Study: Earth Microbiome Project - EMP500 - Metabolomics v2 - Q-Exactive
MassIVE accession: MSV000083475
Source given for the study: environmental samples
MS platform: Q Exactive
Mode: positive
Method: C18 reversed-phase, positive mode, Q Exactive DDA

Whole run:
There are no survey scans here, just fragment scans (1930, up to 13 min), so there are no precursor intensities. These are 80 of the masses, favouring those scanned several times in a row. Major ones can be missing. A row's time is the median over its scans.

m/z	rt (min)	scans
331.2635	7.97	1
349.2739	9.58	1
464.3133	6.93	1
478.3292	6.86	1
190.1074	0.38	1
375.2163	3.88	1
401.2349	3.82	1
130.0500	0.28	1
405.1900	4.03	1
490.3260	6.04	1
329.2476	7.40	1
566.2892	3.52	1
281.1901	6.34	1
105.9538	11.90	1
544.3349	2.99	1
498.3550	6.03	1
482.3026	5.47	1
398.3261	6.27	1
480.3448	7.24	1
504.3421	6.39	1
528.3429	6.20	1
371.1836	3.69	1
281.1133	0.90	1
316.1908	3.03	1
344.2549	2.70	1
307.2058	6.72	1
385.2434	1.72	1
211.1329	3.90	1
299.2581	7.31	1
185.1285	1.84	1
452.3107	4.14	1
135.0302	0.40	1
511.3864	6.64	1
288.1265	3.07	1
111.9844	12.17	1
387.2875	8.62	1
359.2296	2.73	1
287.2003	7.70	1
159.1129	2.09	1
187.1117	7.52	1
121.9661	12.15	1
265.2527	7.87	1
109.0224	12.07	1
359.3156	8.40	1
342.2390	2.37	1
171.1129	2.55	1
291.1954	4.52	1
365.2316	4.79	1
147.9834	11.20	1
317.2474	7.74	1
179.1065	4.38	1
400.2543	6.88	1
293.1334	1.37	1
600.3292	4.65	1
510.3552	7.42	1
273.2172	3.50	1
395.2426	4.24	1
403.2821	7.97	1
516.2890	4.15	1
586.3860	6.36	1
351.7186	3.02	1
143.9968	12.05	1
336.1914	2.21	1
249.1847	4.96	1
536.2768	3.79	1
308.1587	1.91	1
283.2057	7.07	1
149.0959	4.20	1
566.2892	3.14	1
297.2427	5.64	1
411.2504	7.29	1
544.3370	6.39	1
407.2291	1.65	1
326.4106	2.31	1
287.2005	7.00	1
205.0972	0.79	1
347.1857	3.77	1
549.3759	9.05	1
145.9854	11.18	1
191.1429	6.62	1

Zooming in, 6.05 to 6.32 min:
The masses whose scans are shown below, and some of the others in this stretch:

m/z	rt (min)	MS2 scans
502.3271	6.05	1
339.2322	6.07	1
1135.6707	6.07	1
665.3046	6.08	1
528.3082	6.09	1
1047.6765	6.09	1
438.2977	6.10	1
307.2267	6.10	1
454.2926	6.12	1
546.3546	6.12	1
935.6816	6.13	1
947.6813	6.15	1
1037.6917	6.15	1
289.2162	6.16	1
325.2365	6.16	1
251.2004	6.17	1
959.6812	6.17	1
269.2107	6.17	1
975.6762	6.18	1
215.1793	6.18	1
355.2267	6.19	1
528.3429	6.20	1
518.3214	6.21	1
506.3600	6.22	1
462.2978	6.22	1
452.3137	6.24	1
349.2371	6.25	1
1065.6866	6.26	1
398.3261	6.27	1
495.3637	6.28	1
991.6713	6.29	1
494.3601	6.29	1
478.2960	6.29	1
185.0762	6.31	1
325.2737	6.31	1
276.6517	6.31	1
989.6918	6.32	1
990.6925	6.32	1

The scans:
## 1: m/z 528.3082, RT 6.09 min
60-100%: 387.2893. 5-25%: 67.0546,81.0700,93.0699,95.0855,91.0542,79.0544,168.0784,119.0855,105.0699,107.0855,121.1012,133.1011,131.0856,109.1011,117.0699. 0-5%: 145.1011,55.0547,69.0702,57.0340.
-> Lipid: LPE 22:5 (C27H46NO7P, [M+H]+). The chain is known only by its carbons and double bonds.
Peak assignments:
55.0547: C4H7+
57.0340: C3H5O+
67.0546: C5H7+
69.0702: C5H9+
79.0544: C6H7+
81.0700: C6H9+
91.0542: C7H7+
93.0699: C7H9+
95.0855: C7H11+
105.0699: C8H9+
107.0855: C8H11+
109.1011: C8H13+
117.0699: C9H9+
119.0855: C9H11+
121.1012: C9H13+
131.0856: C10H11+
133.1011: C10H13+
145.1011: C11H13+
168.0784: C5H15NO3P+
387.2893: C25H39O3+ (loss of C2H8NO4P)

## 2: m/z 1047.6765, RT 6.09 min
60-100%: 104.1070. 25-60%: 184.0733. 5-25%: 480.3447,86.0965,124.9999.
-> Small ions: 104.1070 C5H14NO+, 86.0965 C5H12N+. Possible markers: 104.1070 (choline). Formula: undetermined. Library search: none.

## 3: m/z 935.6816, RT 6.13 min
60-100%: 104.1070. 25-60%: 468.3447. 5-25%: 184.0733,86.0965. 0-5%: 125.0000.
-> Small ions: 104.1070 C5H14NO+, 86.0965 C5H12N+. Possible markers: 104.1070 (choline). Formula: undetermined. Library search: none.

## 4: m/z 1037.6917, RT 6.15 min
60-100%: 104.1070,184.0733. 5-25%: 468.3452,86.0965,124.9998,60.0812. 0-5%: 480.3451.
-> Small ions: 104.1070 C5H14NO+, 86.0965 C5H12N+, 60.0812 C3H10N+. Possible markers: 104.1070 (choline). Formula: undetermined. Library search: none.

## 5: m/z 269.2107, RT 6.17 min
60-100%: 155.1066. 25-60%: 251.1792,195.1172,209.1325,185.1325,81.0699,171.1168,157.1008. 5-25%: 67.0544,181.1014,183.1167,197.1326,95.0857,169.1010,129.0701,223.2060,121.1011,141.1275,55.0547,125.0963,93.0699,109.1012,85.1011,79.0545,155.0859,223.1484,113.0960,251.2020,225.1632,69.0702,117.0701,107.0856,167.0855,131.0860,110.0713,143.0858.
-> Tentatively the lipid FA 16:2;O (C16H28O3, [M+H]+).
Peak assignments:
55.0547: C4H7+
67.0544: C5H7+
69.0702: C5H9+
79.0545: C6H7+ (loss of C10H22O3)
81.0699: C6H9+ (loss of C10H20O3)
85.1011: C6H13+ (loss of C10H16O3)
93.0699: C7H9+ (loss of C9H20O3)
95.0857: C7H11+ (loss of C9H18O3)
107.0856: C8H11+ (loss of C8H18O3)
109.1012: C8H13+ (loss of C8H16O3)
113.0960: C7H13O+ (loss of C9H16O2)
117.0701: C9H9+
121.1011: C9H13+ (loss of C7H16O3)
125.0963: C8H13O+ (loss of C8H16O2)
129.0701: C10H9+
131.0860: C10H11+
141.1275: C9H17O+ (loss of C7H12O2)
143.0858: C11H11+
155.1066: C9H15O2+ (loss of C7H14O)
171.1168: C13H15+
185.1325: C14H17+
223.2060: C15H27O+ (loss of CH2O2)

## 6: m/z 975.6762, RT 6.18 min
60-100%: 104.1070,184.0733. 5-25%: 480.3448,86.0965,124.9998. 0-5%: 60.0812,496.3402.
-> Small ions: 104.1070 C5H14NO+, 86.0965 C5H12N+. Possible markers: 104.1070 (choline). Formula: undetermined. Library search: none.

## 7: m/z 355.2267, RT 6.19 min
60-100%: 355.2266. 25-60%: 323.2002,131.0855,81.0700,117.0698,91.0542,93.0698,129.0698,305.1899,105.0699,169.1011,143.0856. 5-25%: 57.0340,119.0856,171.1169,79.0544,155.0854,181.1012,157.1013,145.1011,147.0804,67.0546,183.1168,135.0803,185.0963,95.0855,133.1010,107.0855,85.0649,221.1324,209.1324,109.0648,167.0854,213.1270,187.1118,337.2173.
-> Composition C23H31O3+; not identified further.
Peak assignments:
57.0340: C3H5O+
67.0546: C5H7+
79.0544: C6H7+
81.0700: C6H9+
85.0649: C5H9O+
91.0542: C7H7+
93.0698: C7H9+
95.0855: C7H11+
105.0699: C8H9+
107.0855: C8H11+
109.0648: C7H9O+
117.0698: C9H9+
119.0856: C9H11+
129.0698: C10H9+
131.0855: C10H11+
133.1010: C10H13+
135.0803: C9H11O+
143.0856: C11H11+
145.1011: C11H13+
147.0804: C10H11O+
155.0854: C12H11+
157.1013: C12H13+ (loss of C11H18O3)
167.0854: C13H11+ (loss of C10H20O3)
169.1011: C13H13+ (loss of C10H18O3)
171.1169: C13H15+ (loss of C10H16O3)
181.1012: C14H13+ (loss of C9H18O3)
183.1168: C14H15+ (loss of C9H16O3)
185.0963: C13H13O+ (loss of C10H18O2)
187.1118: C13H15O+ (loss of C10H16O2)
209.1324: C16H17+ (loss of C7H14O3)
213.1270: C15H17O+ (loss of C8H14O2)
221.1324: C17H17+ (loss of C6H14O3)
305.1899: C22H25O+
323.2002: C22H27O2+ (loss of CH4O)
337.2173: C23H29O2+ (loss of H2O)
355.2266: C23H31O3+ precursor

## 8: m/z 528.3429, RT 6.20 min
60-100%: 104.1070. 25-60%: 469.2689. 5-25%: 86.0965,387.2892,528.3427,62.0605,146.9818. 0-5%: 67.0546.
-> Tentatively the lipid LPC O-18:2 (C26H52NO6P, [M+Na]+).
Peak assignments:
62.0605: C2H8NO+
67.0546: C5H7+
86.0965: C5H12N+
104.1070: C5H14NO+
146.9818: C2H5NaO4P+
387.2892: C25H39O3+
469.2689: C23H43NaO6P+ (loss of C3H9N)
528.3427: C26H52NNaO6P+ precursor

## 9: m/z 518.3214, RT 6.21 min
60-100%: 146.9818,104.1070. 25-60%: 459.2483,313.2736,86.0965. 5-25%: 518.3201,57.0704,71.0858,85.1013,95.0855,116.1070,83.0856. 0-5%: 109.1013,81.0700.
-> [M+Na]+ of LPC 16:0, C24H50NO7P; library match, given at the level the spectrum supports.
Peak assignments:
57.0704: C4H9+
71.0858: C5H11+
81.0700: C6H9+
83.0856: C6H11+
85.1013: C6H13+
86.0965: C5H12N+
95.0855: C7H11+
104.1070: C5H14NO+
109.1013: C8H13+
146.9818: C2H5NaO4P+
313.2736: C19H37O3+
459.2483: C21H41NaO7P+ (loss of C3H9N)
518.3201: C24H50NNaO7P+ precursor

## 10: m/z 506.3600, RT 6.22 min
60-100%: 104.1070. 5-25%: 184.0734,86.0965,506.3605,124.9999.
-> Elutes with scan 8, and the two masses fit one molecule, C26H52NO6P, as [M+Na]+ there and [M+H]+ here. Likely the lipid LPC O-18:2 (C26H52NO6P, [M+H]+).
Peak assignments:
86.0965: C5H12N+
104.1070: C5H14NO+
124.9999: C2H6O4P+
184.0734: C5H15NO4P+
506.3605: C26H53NO6P+ precursor

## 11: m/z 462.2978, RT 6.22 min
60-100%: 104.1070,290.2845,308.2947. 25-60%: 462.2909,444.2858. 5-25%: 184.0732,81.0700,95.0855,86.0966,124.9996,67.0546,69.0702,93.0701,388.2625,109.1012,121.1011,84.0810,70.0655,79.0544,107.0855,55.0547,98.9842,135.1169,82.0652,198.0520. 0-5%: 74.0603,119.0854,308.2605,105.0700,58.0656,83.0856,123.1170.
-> Composition C23H45NO6P+; not identified further. Likely class: Glycerophospholipids.
Peak assignments:
55.0547: C4H7+
58.0656: C3H8N+
67.0546: C5H7+
69.0702: C5H9+
70.0655: C4H8N+
74.0603: C3H8NO+
79.0544: C6H7+
81.0700: C6H9+
82.0652: C5H8N+
83.0856: C6H11+
84.0810: C5H10N+
86.0966: C5H12N+
93.0701: C7H9+
95.0855: C7H11+
98.9842: H4O4P+
104.1070: C5H14NO+
105.0700: C8H9+
107.0855: C8H11+
109.1012: C8H13+
119.0854: C9H11+
121.1011: C9H13+
123.1170: C9H15+
124.9996: C2H6O4P+
135.1169: C10H15+
184.0732: C5H15NO4P+
198.0520: C5H13NO5P+
290.2845: C20H36N+ (loss of C3H9O6P)
308.2947: C20H38NO+ (loss of C3H7O5P)
388.2625: C20H39NO4P+ (loss of C3H6O2)
444.2858: C23H43NO5P+ (loss of H2O)

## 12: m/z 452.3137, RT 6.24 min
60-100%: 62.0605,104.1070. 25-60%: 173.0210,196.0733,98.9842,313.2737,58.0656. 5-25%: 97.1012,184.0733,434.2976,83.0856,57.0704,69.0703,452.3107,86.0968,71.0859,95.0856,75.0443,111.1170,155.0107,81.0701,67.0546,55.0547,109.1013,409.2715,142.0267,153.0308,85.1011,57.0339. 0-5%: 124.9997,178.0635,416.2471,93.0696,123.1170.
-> Best ion formula, uncertain: C22H47NO6P+.
Peak assignments:
55.0547: C4H7+
57.0339: C3H5O+
57.0704: C4H9+
58.0656: C3H8N+
62.0605: C2H8NO+
67.0546: C5H7+
69.0703: C5H9+
71.0859: C5H11+
75.0443: C3H7O2+
81.0701: C6H9+
83.0856: C6H11+
85.1011: C6H13+
86.0968: C5H12N+
93.0696: C7H9+
95.0856: C7H11+
97.1012: C7H13+
98.9842: H4O4P+
104.1070: C5H14NO+
109.1013: C8H13+
111.1170: C8H15+
123.1170: C9H15+
124.9997: C2H6O4P+
142.0267: C2H9NO4P+
153.0308: C4H10O4P+
155.0107: C3H8O5P+
173.0210: C3H10O6P+
178.0635: C6H13NO3P+
184.0733: C5H15NO4P+
196.0733: C6H15NO4P+
313.2737: C19H37O3+ (loss of C3H10NO3P)
409.2715: C20H42O6P+ (loss of C2H5N)
452.3107: C22H47NO6P+ precursor

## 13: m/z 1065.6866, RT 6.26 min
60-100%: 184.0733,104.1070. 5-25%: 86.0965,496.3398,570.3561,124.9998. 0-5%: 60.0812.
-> Likely the lipid LPC 18:1 (C26H52NO7P, [2M+Na]+). Another ion of the same compound would help confirm this.
Peak assignments:
60.0812: C3H10N+
86.0965: C5H12N+
104.1070: C5H14NO+

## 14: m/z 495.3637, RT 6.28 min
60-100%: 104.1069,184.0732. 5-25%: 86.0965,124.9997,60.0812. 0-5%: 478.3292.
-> Likely the lipid LPC O-17:1 (C25H52NO6P, [M+H]+). The selected precursor is its M+1 isotope peak.

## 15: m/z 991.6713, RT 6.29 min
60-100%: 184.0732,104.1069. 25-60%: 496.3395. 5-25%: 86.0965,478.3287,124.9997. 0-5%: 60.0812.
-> Comes out with scan 9, and the two masses fit one molecule, C24H50NO7P, as [M+Na]+ there and [2M+H]+ here. The ion is then C48H101N2O14P2+.
Peak assignments:
60.0812: C3H10N+
86.0965: C5H12N+
104.1069: C5H14NO+
124.9997: C2H6O4P+
184.0732: C5H15NO4P+
478.3287: C24H49NO6P+
496.3395: C24H51NO7P+

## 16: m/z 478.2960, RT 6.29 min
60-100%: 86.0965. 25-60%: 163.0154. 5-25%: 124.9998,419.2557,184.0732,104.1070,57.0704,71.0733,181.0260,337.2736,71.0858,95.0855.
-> Small ions: 104.1070 C5H14NO+, 95.0855 C7H11+, 86.0965 C5H12N+, 71.0858 C5H11+, 57.0704 C4H9+. Formula: undetermined. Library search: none.

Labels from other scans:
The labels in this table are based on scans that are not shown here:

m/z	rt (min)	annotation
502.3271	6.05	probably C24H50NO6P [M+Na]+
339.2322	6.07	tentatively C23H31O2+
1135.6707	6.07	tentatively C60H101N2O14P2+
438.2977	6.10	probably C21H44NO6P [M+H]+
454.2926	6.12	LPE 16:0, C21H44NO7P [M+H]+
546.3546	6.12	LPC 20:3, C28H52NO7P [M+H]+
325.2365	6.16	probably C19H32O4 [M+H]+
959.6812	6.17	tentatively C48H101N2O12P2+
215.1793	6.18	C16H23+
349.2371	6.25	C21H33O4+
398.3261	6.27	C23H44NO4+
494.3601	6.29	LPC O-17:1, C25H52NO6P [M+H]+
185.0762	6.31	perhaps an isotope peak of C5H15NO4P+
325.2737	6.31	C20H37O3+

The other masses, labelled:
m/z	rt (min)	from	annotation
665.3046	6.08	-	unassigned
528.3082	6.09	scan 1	LPE 22:5, C27H46NO7P [M+H]+
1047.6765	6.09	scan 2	unassigned
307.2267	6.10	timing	probably [M+H-H2O]+ of the molecule that gives 325.2365 (C19H32O4)
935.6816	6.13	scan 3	unassigned
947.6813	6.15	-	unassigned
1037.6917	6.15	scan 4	unassigned
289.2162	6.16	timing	probably [M+H-2H2O]+ of the molecule that gives 325.2365 (C19H32O4)
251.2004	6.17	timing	probably [M+H-H2O]+ of the molecule that gives 269.2107 (tentatively FA 16:2;O)
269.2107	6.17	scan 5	tentatively FA 16:2;O, C16H28O3 [M+H]+
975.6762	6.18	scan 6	unassigned
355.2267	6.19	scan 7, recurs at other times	C23H31O3+ (perhaps background, or a peak's tail)
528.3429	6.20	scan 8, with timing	probably [M+Na]+ of the molecule that gives 506.3600 (likely LPC O-18:2)
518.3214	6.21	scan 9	putatively LPC 16:0, C24H50NO7P [M+Na]+
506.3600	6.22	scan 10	likely LPC O-18:2, C26H52NO6P [M+H]+
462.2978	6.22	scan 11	C23H45NO6P+
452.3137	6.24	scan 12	tentatively C22H47NO6P+
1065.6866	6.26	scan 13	likely LPC 18:1, C26H52NO7P [2M+Na]+
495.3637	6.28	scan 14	perhaps an isotope peak of C25H53NO6P+
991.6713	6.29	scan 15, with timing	probably [2M+H]+ of the molecule that gives 518.3214 (putatively LPC 16:0)
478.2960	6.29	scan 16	unassigned
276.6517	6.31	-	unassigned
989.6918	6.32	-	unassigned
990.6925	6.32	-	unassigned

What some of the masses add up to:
- At 6.16 min, 3 masses probably come from one molecule, C19H32O4: 325.2365 [M+H]+, 307.2267 [M+H-H2O]+ and 289.2162 [M+H-2H2O]+.
- At 6.17 min, 2 masses probably come from one molecule, tentatively FA 16:2;O (C16H28O3): 269.2107 [M+H]+ and 251.2004 [M+H-H2O]+.
- At 6.21 min, 2 masses probably come from one molecule, putatively LPC 16:0 (C24H50NO7P): 518.3214 [M+Na]+ and 991.6713 [2M+H]+.
- At 6.22 min, 2 masses probably come from one molecule, likely LPC O-18:2 (C26H52NO6P): 506.3600 [M+H]+ and 528.3429 [M+Na]+.